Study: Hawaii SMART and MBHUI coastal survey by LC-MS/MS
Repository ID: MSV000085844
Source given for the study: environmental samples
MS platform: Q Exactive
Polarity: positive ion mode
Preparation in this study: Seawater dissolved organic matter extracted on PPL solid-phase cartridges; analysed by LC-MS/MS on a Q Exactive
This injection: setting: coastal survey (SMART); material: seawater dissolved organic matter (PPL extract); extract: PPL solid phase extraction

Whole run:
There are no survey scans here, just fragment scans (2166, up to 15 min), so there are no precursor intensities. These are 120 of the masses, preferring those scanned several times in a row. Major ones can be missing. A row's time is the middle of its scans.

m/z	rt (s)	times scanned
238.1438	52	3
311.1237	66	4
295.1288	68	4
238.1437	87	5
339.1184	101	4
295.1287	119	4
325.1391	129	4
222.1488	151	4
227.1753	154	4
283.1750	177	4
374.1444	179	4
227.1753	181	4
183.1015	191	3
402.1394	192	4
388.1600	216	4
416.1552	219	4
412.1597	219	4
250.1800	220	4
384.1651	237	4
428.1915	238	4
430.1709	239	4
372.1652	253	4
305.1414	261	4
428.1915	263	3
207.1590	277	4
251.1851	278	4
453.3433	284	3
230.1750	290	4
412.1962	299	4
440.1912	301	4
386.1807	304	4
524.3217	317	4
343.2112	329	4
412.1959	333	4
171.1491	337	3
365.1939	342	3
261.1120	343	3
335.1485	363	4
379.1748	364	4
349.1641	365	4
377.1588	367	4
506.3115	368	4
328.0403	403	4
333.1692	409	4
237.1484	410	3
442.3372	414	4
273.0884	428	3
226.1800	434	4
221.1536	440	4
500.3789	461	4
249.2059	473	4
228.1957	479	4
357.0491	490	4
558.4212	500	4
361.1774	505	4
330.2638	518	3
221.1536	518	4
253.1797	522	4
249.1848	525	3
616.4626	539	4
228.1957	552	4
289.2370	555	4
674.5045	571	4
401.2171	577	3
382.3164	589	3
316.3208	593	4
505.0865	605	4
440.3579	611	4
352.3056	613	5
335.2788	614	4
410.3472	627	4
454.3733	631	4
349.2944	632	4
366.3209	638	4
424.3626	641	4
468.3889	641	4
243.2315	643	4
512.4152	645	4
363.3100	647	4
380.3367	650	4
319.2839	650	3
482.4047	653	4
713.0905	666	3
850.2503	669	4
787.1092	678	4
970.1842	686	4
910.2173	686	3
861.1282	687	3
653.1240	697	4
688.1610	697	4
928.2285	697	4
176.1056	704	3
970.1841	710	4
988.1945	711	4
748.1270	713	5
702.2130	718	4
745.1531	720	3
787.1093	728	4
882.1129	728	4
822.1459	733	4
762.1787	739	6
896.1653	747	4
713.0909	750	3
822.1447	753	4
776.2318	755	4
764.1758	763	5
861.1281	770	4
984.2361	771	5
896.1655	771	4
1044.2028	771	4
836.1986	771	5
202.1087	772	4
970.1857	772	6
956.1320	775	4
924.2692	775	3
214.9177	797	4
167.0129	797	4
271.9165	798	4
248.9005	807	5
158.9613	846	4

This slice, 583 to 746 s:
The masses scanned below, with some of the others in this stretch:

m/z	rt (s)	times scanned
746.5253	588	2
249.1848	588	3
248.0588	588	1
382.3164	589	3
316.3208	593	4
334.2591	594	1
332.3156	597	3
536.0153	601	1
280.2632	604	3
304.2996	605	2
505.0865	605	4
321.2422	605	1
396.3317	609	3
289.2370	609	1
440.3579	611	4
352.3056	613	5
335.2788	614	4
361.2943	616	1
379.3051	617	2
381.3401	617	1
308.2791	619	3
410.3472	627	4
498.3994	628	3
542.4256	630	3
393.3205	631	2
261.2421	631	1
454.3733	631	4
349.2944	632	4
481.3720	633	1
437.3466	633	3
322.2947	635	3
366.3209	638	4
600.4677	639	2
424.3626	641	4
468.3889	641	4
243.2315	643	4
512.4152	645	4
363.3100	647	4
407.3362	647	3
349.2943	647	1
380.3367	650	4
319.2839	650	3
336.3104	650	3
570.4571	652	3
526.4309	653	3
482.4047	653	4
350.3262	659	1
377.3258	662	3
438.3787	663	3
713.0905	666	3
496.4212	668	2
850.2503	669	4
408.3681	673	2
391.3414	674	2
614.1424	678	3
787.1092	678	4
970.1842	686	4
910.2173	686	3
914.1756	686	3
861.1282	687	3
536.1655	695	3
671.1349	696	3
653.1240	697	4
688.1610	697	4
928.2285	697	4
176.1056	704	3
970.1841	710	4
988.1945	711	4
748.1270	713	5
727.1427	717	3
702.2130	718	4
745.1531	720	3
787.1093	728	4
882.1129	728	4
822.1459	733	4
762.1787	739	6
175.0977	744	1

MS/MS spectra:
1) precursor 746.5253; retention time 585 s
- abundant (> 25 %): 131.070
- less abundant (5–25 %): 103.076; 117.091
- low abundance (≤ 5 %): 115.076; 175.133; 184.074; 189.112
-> Ion C36H76NO14+, likely [M+NH4]+ of C36H72O14; structure open.
Peaks: 103.076 C5H11O2+; 117.091 C6H13O2+; 131.070 C6H11O3+; 175.133 C9H19O3+; 189.112 C9H17O4+
Structure candidates for C36H72O14 [M+NH4]+, most likely first: CC(O)COC(C)COC(C)COC(C)COC(C)COC(C)COC(C)COC(C)COC(C)COC(C)COC(C)COC(C)C(=O)O (in silico) 0.10; CC(O)COC(C)COC(C)COC(C)COC(C)COC(C)COC(C)COC(C)COC(C)COC(C)COC(C)COCCC(=O)O 0.05; none of these 0.85

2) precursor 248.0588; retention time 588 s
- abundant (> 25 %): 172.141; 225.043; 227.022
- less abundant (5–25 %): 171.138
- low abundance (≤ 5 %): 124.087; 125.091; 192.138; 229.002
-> Likely siloxane background ion.

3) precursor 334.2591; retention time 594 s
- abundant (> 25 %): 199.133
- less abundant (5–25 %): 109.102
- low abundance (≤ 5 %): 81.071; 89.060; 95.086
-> Ion C17H36NO5+, likely [M+NH4]+ of C17H32O5; structure open. Some main peaks are unassigned, so the spectrum may be mixed.

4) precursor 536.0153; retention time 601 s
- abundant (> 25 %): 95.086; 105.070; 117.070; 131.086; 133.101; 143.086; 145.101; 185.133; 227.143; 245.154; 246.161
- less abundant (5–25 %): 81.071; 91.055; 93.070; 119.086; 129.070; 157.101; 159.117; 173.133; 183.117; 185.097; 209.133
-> Low-mass fragments fit 173.133 C13H17+, 159.117 C12H15+, 157.101 C12H13+, 145.101 C11H13+, 143.086 C11H11+, 133.101 C10H13+, 131.086 C10H11+, 129.070 C10H9+, 119.086 C9H11+, 117.070 C9H9+, 105.070 C8H9+, 95.086 C7H11+, 93.070 C7H9+, 91.055 C7H7+, 81.071 C6H9+. Commonly read as 91.055 (benzyl or tropylium), though other structures fit. No formula scored well. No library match.

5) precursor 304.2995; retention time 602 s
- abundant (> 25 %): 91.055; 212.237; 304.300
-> Composition C21H38N+; not identified further. Class: Benzene and substituted derivatives.
Peaks: 91.055 C7H7+; 212.237 C14H30N+ (loss of C7H8); 304.300 precursor

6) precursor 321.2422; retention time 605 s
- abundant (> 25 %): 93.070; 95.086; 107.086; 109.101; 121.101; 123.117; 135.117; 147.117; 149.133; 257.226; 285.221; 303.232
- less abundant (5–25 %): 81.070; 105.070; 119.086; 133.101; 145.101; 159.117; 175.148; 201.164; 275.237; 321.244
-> Ion C20H33O3+, likely [M+H]+ of C20H32O3; structure open. Class: Prenol lipids.
Peaks: 81.070 C6H9+; 93.070 C7H9+; 95.086 C7H11+; 105.070 C8H9+; 107.086 C8H11+; 109.101 C8H13+; 119.086 C9H11+; 121.101 C9H13+; 123.117 C9H15+ (loss of C11H18O3); 133.101 C10H13+ (loss of C10H20O3); 135.117 C10H15+ (loss of C10H18O3); 145.101 C11H13+ (loss of C9H20O3); 147.117 C11H15+ (loss of C9H18O3); 149.133 C11H17+ (loss of C9H16O3); 159.117 C12H15+ (loss of C8H18O3); 175.148 C13H19+ (loss of C7H14O3); 201.164 C15H21+ (loss of C5H12O3); 257.226 C19H29+ (loss of CH2O2 + H2O); 285.221 C20H29O+ (loss of 2 H2O); 321.244 precursor

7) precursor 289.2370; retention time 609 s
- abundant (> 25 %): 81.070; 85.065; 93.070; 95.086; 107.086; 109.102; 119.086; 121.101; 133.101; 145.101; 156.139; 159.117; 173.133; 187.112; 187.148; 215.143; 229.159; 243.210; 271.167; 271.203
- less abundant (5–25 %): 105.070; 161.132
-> Ion formula probably C16H33O4+.

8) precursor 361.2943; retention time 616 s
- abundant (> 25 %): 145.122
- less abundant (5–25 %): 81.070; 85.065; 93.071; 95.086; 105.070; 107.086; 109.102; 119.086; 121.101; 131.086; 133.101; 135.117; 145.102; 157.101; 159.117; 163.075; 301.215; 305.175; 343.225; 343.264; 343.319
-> Composition C20H41O5+; not identified further. This ion alone may not settle the call.
Peaks: 81.070 C6H9+; 85.065 C5H9O+; 93.071 C7H9+; 95.086 C7H11+; 105.070 C8H9+; 107.086 C8H11+; 109.102 C8H13+; 119.086 C9H11+; 121.101 C9H13+; 131.086 C10H11+; 133.101 C10H13+; 135.117 C10H15+; 145.102 C11H13+; 145.122 C8H17O2+; 157.101 C12H13+; 159.117 C12H15+

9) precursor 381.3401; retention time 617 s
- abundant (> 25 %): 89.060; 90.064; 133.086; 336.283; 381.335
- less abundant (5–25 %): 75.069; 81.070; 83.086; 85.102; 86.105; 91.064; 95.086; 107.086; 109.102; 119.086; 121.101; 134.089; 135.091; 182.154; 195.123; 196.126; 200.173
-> Neutral losses: C2H7N to 336.283. Low-mass fragments fit 133.086 C6H13O3+, 121.101 C9H13+, 119.086 C9H11+, 109.102 C8H13+, 107.086 C8H11+, 95.086 C7H11+, 89.060 C4H9O2+, 85.102 C6H13+, 83.086 C6H11+, 81.070 C6H9+. Commonly read as 133.086 (polyethylene glycol unit), 89.060 (polyethylene glycol unit), though other structures fit. No formula scored well. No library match.

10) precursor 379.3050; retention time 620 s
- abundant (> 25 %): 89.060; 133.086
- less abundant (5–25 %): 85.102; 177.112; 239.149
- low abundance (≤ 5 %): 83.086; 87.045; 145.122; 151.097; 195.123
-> Composition C20H43O6+; not identified further. Class: Organooxygen compounds.
Peaks: 85.102 C6H13+; 89.060 C4H9O2+; 133.086 C6H13O3+; 177.112 C8H17O4+; 239.149 C10H23O6+ (loss of C10H20)

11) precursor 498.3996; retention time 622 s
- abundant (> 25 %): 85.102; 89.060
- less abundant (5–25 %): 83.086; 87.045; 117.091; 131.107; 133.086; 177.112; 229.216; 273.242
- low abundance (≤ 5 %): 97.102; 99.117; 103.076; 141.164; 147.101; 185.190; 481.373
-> [M+NH4]+ of C25H52O8; a weak lead is CCCCCCCCCCCOCCOCCOCCOCCOCCOCCOCCO or something close to it. Class: Organooxygen compounds.
Peaks: 83.086 C6H11+; 85.102 C6H13+; 87.045 C4H7O2+; 89.060 C4H9O2+; 117.091 C6H13O2+; 131.107 C7H15O2+; 133.086 C6H13O3+; 177.112 C8H17O4+; 229.216 C14H29O2+; 273.242 C16H33O3+

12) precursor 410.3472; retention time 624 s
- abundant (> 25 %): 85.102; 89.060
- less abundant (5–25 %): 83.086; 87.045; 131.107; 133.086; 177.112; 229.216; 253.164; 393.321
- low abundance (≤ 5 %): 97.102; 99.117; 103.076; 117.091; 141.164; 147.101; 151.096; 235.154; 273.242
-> [M+NH4]+ of C21H44O6; a weak lead is 2-[2-[2-[2-(2-undecoxyethoxy)ethoxy]ethoxy]ethoxy]ethanol, CCCCCCCCCCCOCCOCCOCCOCCOCCO or something close to it. Class: Organooxygen compounds.
Peaks: 83.086 C6H11+; 85.102 C6H13+; 87.045 C4H7O2+; 131.107 C7H15O2+; 253.164 C11H25O6+ (loss of C10H23N); 393.321 C21H45O6+ (loss of NH3)

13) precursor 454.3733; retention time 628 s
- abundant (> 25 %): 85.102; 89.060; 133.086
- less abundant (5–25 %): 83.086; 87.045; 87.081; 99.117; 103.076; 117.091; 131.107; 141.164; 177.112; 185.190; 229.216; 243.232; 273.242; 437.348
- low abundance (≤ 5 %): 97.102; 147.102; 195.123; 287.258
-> [M+NH4]+ of C23H48O7; a weak lead is CCCCCCCCCCCOCCOCCOCCOCCOCCOCCO or something close to it. Class: Organooxygen compounds.
Peaks: 83.086 C6H11+; 85.102 C6H13+; 87.045 C4H7O2+; 87.081 C5H11O+; 89.060 C4H9O2+; 99.117 C7H15+; 103.076 C5H11O2+; 117.091 C6H13O2+; 131.107 C7H15O2+; 133.086 C6H13O3+; 141.164 C10H21+; 177.112 C8H17O4+; 185.190 C12H25O+; 195.123 C8H19O5+; 229.216 C14H29O2+; 243.232 C15H31O2+; 437.348 C23H49O7+ (loss of NH3)

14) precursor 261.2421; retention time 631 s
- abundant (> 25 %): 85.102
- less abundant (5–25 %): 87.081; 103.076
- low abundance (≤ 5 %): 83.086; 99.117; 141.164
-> Ion C15H33O3+, likely [M+H]+ of C15H32O3; structure open.
Peaks: 85.102 C6H13+ (loss of C9H20O3); 87.081 C5H11O+ (loss of C10H22O2); 99.117 C7H15+ (loss of C8H18O3); 103.076 C5H11O2+ (loss of C10H22O)
Structure candidates for C15H32O3 [M+H]+, most likely first: CCCCCCCCCCOCCOCC(C)O (in silico) 0.12; none of these 0.88

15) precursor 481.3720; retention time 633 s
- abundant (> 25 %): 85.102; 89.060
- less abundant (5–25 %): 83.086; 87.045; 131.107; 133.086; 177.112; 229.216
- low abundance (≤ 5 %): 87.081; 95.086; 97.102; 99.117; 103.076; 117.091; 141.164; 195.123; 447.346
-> Elutes with scan 11, and the two masses fit one molecule, C25H52O8, as [M+NH4]+ there and [M+H]+ here. The ion is then C25H53O8+.
Peaks: 83.086 C6H11+; 85.102 C6H13+; 87.045 C4H7O2+; 89.060 C4H9O2+; 131.107 C7H15O2+; 133.086 C6H13O3+; 177.112 C8H17O4+; 229.216 C14H29O2+
Structure candidates for C25H52O8 [M+H]+, most likely first: CCCCCCCCCCOCCOCCOCCOCCOCCOCCOCCOC 0.06; CCCCCCCCCCOCCOCCOCC(C)OCCOCCOCCOCCO (in silico) 0.06; none of these 0.88

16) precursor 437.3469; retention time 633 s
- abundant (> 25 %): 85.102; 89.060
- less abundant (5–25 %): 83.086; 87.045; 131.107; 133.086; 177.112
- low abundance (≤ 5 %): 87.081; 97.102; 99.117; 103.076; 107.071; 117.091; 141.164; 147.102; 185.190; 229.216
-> Comes out with scan 13, and together they fit one molecule, C23H48O7, as [M+NH4]+ there and [M+H]+ here. So this ion is probably C23H49O7+.
Peaks: 83.086 C6H11+; 85.102 C6H13+; 87.045 C4H7O2+; 89.060 C4H9O2+; 117.091 C6H13O2+; 131.107 C7H15O2+; 133.086 C6H13O3+; 177.112 C8H17O4+; 229.216 C14H29O2+

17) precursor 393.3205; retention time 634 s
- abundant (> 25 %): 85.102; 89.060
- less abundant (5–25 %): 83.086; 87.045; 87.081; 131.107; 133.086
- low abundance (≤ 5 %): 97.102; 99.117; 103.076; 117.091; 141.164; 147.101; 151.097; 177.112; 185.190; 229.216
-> Appears at about the same time as scan 12, and together they fit one molecule, C21H44O6, as [M+NH4]+ there and [M+H]+ here. The ion is then C21H45O6+.
Peaks: 83.086 C6H11+; 85.102 C6H13+; 87.045 C4H7O2+; 87.081 C5H11O+; 99.117 C7H15+; 103.076 C5H11O2+; 131.107 C7H15O2+; 141.164 C10H21+

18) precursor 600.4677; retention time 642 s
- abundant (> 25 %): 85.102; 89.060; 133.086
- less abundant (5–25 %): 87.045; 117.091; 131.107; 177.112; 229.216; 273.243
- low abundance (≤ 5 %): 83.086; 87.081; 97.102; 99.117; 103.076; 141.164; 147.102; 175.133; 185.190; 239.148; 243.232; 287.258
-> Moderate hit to Polidocanol, CCCCCCCCCCCCOCCOCCOCCOCCOCCOCCOCCOCCOCCO; C30H62O10 as [M+NH4]+. The formula is firmer than the structure. Chain, branch and double-bond positions are not determined. Belongs to Organooxygen compounds.
Peaks: 83.086 C6H11+; 85.102 C6H13+; 87.045 C4H7O2+; 89.060 C4H9O2+; 97.102 C7H13+; 99.117 C7H15+; 117.091 C6H13O2+; 133.086 C6H13O3+; 177.112 C8H17O4+

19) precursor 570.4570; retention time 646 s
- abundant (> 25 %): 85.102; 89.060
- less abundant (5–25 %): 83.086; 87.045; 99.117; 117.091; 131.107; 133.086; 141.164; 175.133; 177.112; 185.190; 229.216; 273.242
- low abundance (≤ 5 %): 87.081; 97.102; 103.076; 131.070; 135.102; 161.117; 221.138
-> Ion C29H64NO9+, likely [M+NH4]+ of C29H60O9; structure open. Class: Organooxygen compounds.
Peaks: 83.086 C6H11+; 85.102 C6H13+; 87.045 C4H7O2+; 87.081 C5H11O+; 89.060 C4H9O2+; 99.117 C7H15+; 117.091 C6H13O2+; 131.107 C7H15O2+; 133.086 C6H13O3+; 141.164 C10H21+; 175.133 C9H19O3+; 177.112 C8H17O4+; 185.190 C12H25O+; 229.216 C14H29O2+; 273.242 C16H33O3+

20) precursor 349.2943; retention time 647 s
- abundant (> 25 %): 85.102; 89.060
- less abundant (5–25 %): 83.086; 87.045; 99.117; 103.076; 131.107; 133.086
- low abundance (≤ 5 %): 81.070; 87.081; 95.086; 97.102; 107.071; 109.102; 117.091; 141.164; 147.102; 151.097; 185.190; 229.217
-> Composition C19H41O5+; not identified further. Class: Organooxygen compounds.
Peaks: 83.086 C6H11+; 85.102 C6H13+; 87.045 C4H7O2+; 87.081 C5H11O+; 97.102 C7H13+; 99.117 C7H15+; 103.076 C5H11O2+; 131.107 C7H15O2+; 141.164 C10H21+; 151.097 C6H15O4+ (loss of C13H26O)

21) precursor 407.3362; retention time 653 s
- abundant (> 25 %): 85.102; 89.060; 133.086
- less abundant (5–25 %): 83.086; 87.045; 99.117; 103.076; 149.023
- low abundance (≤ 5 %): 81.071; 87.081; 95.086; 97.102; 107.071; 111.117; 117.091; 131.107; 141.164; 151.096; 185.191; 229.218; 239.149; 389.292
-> C22H46O6, [M+H]+: Laureth-5 or an isomer (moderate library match). CCCCCCCCCCCCOCCOCCOCCOCCOCCO The spectrum does not place double bonds or branches. Compound class: Organooxygen compounds.
Peaks: 83.086 C6H11+; 85.102 C6H13+; 87.045 C4H7O2+; 97.102 C7H13+; 99.117 C7H15+; 111.117 C8H15+; 117.091 C6H13O2+; 151.096 C6H15O4+

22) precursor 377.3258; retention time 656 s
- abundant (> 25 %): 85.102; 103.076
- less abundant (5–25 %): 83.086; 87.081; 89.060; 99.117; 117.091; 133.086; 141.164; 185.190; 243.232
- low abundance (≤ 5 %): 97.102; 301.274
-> Ion C21H45O5+, likely [M+H]+ of C21H44O5; structure open. Class: Organooxygen compounds.
Peaks: 83.086 C6H11+; 85.102 C6H13+; 87.081 C5H11O+; 97.102 C7H13+; 99.117 C7H15+; 103.076 C5H11O2+; 117.091 C6H13O2+; 141.164 C10H21+; 185.190 C12H25O+ (loss of C9H20O4); 243.232 C15H31O2+ (loss of C6H14O3)

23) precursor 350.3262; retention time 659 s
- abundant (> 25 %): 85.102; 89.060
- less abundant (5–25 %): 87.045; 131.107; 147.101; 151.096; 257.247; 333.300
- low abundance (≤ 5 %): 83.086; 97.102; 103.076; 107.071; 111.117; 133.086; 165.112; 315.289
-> Ion C19H44NO4+, likely [M+NH4]+ of C19H40O4; structure open. Class: Organooxygen compounds.
Peaks: 85.102 C6H13+; 87.045 C4H7O2+; 97.102 C7H13+; 131.107 C7H15O2+; 147.101 C7H15O3+; 151.096 C6H15O4+ (loss of C13H29N); 257.247 C16H33O2+; 333.300 C19H41O4+ (loss of NH3)
Structure candidates for C19H40O4 [M+NH4]+, most likely first: 2-[2-(2-tridecoxyethoxy)ethoxy]ethanol, CCCCCCCCCCCCCOCCOCCOCCO 0.46; 2-[2-[2-(11-methyldodecoxy)ethoxy]ethoxy]ethanol, CC(C)CCCCCCCCCCOCCOCCOCCO 0.05; CCCCCCCCCCCCOCCCOCCOCCO (in silico) 0.03; none of these 0.46

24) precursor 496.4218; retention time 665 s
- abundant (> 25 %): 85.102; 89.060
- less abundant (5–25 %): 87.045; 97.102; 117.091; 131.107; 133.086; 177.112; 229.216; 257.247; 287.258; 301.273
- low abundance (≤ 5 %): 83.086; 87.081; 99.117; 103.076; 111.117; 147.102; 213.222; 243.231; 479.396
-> Ion C26H58NO7+, likely [M+NH4]+ of C26H54O7; structure open. Class: Organooxygen compounds.
Peaks: 83.086 C6H11+; 85.102 C6H13+; 87.045 C4H7O2+; 97.102 C7H13+; 103.076 C5H11O2+; 117.091 C6H13O2+; 131.107 C7H15O2+; 229.216 C14H29O2+; 257.247 C16H33O2+

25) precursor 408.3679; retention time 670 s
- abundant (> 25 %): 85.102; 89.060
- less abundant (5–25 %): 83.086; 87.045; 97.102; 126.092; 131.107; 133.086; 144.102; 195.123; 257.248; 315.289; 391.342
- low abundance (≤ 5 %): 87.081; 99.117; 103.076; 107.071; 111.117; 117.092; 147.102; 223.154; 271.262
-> Ion C22H50NO5+, likely [M+NH4]+ of C22H46O5; structure open. Class: Organooxygen compounds.
Peaks: 83.086 C6H11+; 85.102 C6H13+; 87.045 C4H7O2+; 97.102 C7H13+; 103.076 C5H11O2+; 107.071 C4H11O3+; 111.117 C8H15+; 117.092 C6H13O2+; 131.107 C7H15O2+; 147.102 C7H15O3+; 195.123 C8H19O5+; 315.289 C19H39O3+; 391.342 C22H47O5+ (loss of NH3)
Structure candidates for C22H46O5 [M+NH4]+, most likely first: CCCCCCCCCCCCOCCOCCOCC(C)OCC(C)O (in silico) 0.05; 2-[2-[2-(2-tetradecoxyethoxy)ethoxy]ethoxy]ethanol, CCCCCCCCCCCCCCOCCOCCOCCOCCO 0.05; none of these 0.90

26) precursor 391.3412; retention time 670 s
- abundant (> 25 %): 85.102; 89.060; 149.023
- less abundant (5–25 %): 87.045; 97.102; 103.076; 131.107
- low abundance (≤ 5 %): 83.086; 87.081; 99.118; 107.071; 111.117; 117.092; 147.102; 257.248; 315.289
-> Comes out with scan 25, and together they fit one molecule, C22H46O5, as [M+NH4]+ there and [M+H]+ here. So this ion is probably C22H47O5+.
Peaks: 85.102 C6H13+; 87.045 C4H7O2+; 97.102 C7H13+; 103.076 C5H11O2+; 117.092 C6H13O2+; 131.107 C7H15O2+; 257.248 C16H33O2+ (loss of C6H14O3)
Structure candidates for C22H46O5 [M+H]+, most likely first: CCCCCCCCCCCCOCCOCCOCC(C)OCC(C)O (in silico) 0.13; CCCCCCCCCCCCOCC(C)OCC(C)OCCOCCO 0.11; none of these 0.76

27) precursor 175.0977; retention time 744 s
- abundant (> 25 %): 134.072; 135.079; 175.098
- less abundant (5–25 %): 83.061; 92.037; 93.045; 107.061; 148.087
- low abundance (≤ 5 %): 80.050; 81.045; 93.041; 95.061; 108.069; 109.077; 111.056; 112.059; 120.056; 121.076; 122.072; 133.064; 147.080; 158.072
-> Composition C9H11N4+; not identified further.
Peaks: 81.045 C4H5N2+ (loss of C5H6N2); 83.061 C4H7N2+ (loss of C5H4N2); 93.045 C5H5N2+ (loss of C4H6N2); 95.061 C5H7N2+ (loss of C4H4N2); 107.061 C6H7N2+ (loss of C3H4N2); 109.077 C6H9N2+ (loss of C3H2N2); 121.076 C7H9N2+ (loss of C2H2N2); 122.072 C6H8N3+ (loss of C3H3N); 134.072 C7H8N3+ (loss of C2H3N); 135.079 C7H9N3+•; 148.087 C8H10N3+ (loss of HCN); 158.072 C9H8N3+ (loss of NH3); 175.098 precursor

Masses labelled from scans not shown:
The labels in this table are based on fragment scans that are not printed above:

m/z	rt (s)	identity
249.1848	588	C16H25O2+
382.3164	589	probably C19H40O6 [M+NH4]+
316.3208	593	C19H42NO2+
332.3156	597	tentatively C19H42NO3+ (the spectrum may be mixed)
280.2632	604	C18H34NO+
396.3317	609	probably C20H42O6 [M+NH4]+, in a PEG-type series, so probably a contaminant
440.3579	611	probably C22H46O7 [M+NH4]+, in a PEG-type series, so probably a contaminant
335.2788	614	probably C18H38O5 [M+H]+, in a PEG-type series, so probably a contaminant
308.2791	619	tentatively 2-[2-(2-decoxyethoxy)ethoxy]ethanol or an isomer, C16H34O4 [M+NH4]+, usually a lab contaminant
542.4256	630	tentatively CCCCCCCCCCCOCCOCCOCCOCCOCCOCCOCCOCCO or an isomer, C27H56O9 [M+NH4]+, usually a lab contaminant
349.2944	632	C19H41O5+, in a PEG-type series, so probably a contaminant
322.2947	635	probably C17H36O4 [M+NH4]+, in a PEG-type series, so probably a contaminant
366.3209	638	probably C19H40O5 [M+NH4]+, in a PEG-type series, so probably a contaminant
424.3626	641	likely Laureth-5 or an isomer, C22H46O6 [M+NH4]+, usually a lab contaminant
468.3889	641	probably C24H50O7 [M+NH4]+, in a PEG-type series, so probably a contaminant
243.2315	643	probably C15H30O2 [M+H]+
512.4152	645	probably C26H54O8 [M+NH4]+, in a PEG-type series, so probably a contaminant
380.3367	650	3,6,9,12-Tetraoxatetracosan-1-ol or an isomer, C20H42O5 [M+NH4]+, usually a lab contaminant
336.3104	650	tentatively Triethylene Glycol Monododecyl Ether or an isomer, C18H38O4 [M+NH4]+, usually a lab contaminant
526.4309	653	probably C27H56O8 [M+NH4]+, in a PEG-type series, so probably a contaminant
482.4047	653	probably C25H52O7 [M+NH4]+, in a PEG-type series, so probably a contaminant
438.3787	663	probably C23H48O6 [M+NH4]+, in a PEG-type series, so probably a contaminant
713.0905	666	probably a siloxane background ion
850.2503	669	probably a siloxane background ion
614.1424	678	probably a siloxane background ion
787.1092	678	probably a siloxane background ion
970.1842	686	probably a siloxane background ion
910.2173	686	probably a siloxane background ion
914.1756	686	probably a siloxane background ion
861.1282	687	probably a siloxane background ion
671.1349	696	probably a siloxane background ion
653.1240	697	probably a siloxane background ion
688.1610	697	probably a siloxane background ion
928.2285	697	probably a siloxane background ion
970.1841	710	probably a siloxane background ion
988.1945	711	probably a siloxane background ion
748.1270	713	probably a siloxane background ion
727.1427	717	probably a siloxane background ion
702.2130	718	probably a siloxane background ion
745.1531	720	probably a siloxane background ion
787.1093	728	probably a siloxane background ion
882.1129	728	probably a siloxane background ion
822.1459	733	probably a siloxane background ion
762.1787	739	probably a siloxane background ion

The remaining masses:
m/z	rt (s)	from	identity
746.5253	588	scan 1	probably C36H72O14 [M+NH4]+
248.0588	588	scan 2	probably a siloxane background ion
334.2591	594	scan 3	probably C17H32O5 [M+NH4]+ (the spectrum may be mixed)
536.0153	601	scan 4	unknown
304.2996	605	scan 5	C21H38N+
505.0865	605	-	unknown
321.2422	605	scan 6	probably C20H32O3 [M+H]+
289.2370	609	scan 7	tentatively C16H33O4+
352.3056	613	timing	probably [M+NH4]+ of the molecule that gives 335.2788 (C18H38O5), in a PEG-type series, so probably a contaminant
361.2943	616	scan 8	probably C20H41O5+
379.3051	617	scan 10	C20H43O6+, in a PEG-type series, so probably a contaminant
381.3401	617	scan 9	unknown
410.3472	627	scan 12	tentatively 2-[2-[2-[2-(2-undecoxyethoxy)ethoxy]ethoxy]ethoxy]ethanol or an isomer, C21H44O6 [M+NH4]+, usually a lab contaminant
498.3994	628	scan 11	tentatively CCCCCCCCCCCOCCOCCOCCOCCOCCOCCOCCO or an isomer, C25H52O8 [M+NH4]+, usually a lab contaminant
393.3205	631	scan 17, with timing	probably [M+H]+ of the molecule that gives 410.3472 (C21H44O6), usually a lab contaminant
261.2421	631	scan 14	probably C15H32O3 [M+H]+, in a PEG-type series, so probably a contaminant
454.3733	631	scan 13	tentatively CCCCCCCCCCCOCCOCCOCCOCCOCCOCCO or an isomer, C23H48O7 [M+NH4]+, usually a lab contaminant
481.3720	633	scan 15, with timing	probably [M+H]+ of the molecule that gives 498.3994 (tentatively CCCCCCCCCCCOCCOCCOCCOCCOCCOCCOCCO or an isomer), usually a lab contaminant
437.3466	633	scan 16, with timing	probably [M+H]+ of the molecule that gives 454.3733 (tentatively CCCCCCCCCCCOCCOCCOCCOCCOCCOCCO or an isomer), usually a lab contaminant
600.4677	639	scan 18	tentatively Polidocanol or an isomer, C30H62O10 [M+NH4]+, usually a lab contaminant
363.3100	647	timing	probably [M+H]+ of the molecule that gives 380.3367 (3,6,9,12-Tetraoxatetracosan-1-ol or an isomer), usually a lab contaminant
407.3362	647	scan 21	tentatively Laureth-5 or an isomer, C22H46O6 [M+H]+, usually a lab contaminant
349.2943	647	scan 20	C19H41O5+, in a PEG-type series, so probably a contaminant
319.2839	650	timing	probably [M+H]+ of the molecule that gives 336.3104 (tentatively Triethylene Glycol Monododecyl Ether or an isomer), usually a lab contaminant
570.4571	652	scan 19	probably C29H60O9 [M+NH4]+, in a PEG-type series, so probably a contaminant
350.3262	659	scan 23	probably C19H40O4 [M+NH4]+, in a PEG-type series, so probably a contaminant
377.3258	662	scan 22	probably C21H44O5 [M+H]+
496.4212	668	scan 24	probably C26H54O7 [M+NH4]+, in a PEG-type series, so probably a contaminant
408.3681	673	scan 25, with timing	probably [M+NH4]+ of the molecule that gives 391.3414 (C22H46O5)
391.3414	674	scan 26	probably C22H46O5 [M+H]+
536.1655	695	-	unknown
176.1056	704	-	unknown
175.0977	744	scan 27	C9H11N4+

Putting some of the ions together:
- At 614 s, 2 masses probably come from one molecule, C18H38O5, in a PEG-type series, so probably a contaminant: 335.2788 [M+H]+ and 352.3056 [M+NH4]+.
- At 627 s, 2 masses probably come from one molecule, tentatively 2-[2-[2-[2-(2-undecoxyethoxy)ethoxy]ethoxy]ethoxy]ethanol or an isomer (C21H44O6), usually a lab contaminant: 410.3472 [M+NH4]+ and 393.3205 [M+H]+.
- At 628 s, 2 masses probably come from one molecule, tentatively CCCCCCCCCCCOCCOCCOCCOCCOCCOCCOCCO or an isomer (C25H52O8), usually a lab contaminant: 498.3994 [M+NH4]+ and 481.3720 [M+H]+.
- At 631 s, 2 masses probably come from one molecule, tentatively CCCCCCCCCCCOCCOCCOCCOCCOCCOCCO or an isomer (C23H48O7), usually a lab contaminant: 454.3733 [M+NH4]+ and 437.3466 [M+H]+.
- At 650 s, 2 masses probably come from one molecule, 3,6,9,12-Tetraoxatetracosan-1-ol or an isomer (C20H42O5), usually a lab contaminant: 380.3367 [M+NH4]+ and 363.3100 [M+H]+.
- At 650 s, 2 masses probably come from one molecule, tentatively Triethylene Glycol Monododecyl Ether or an isomer (C18H38O4), usually a lab contaminant: 336.3104 [M+NH4]+ and 319.2839 [M+H]+.
- At 674 s, 2 masses probably come from one molecule, C22H46O5: 391.3414 [M+H]+ and 408.3681 [M+NH4]+.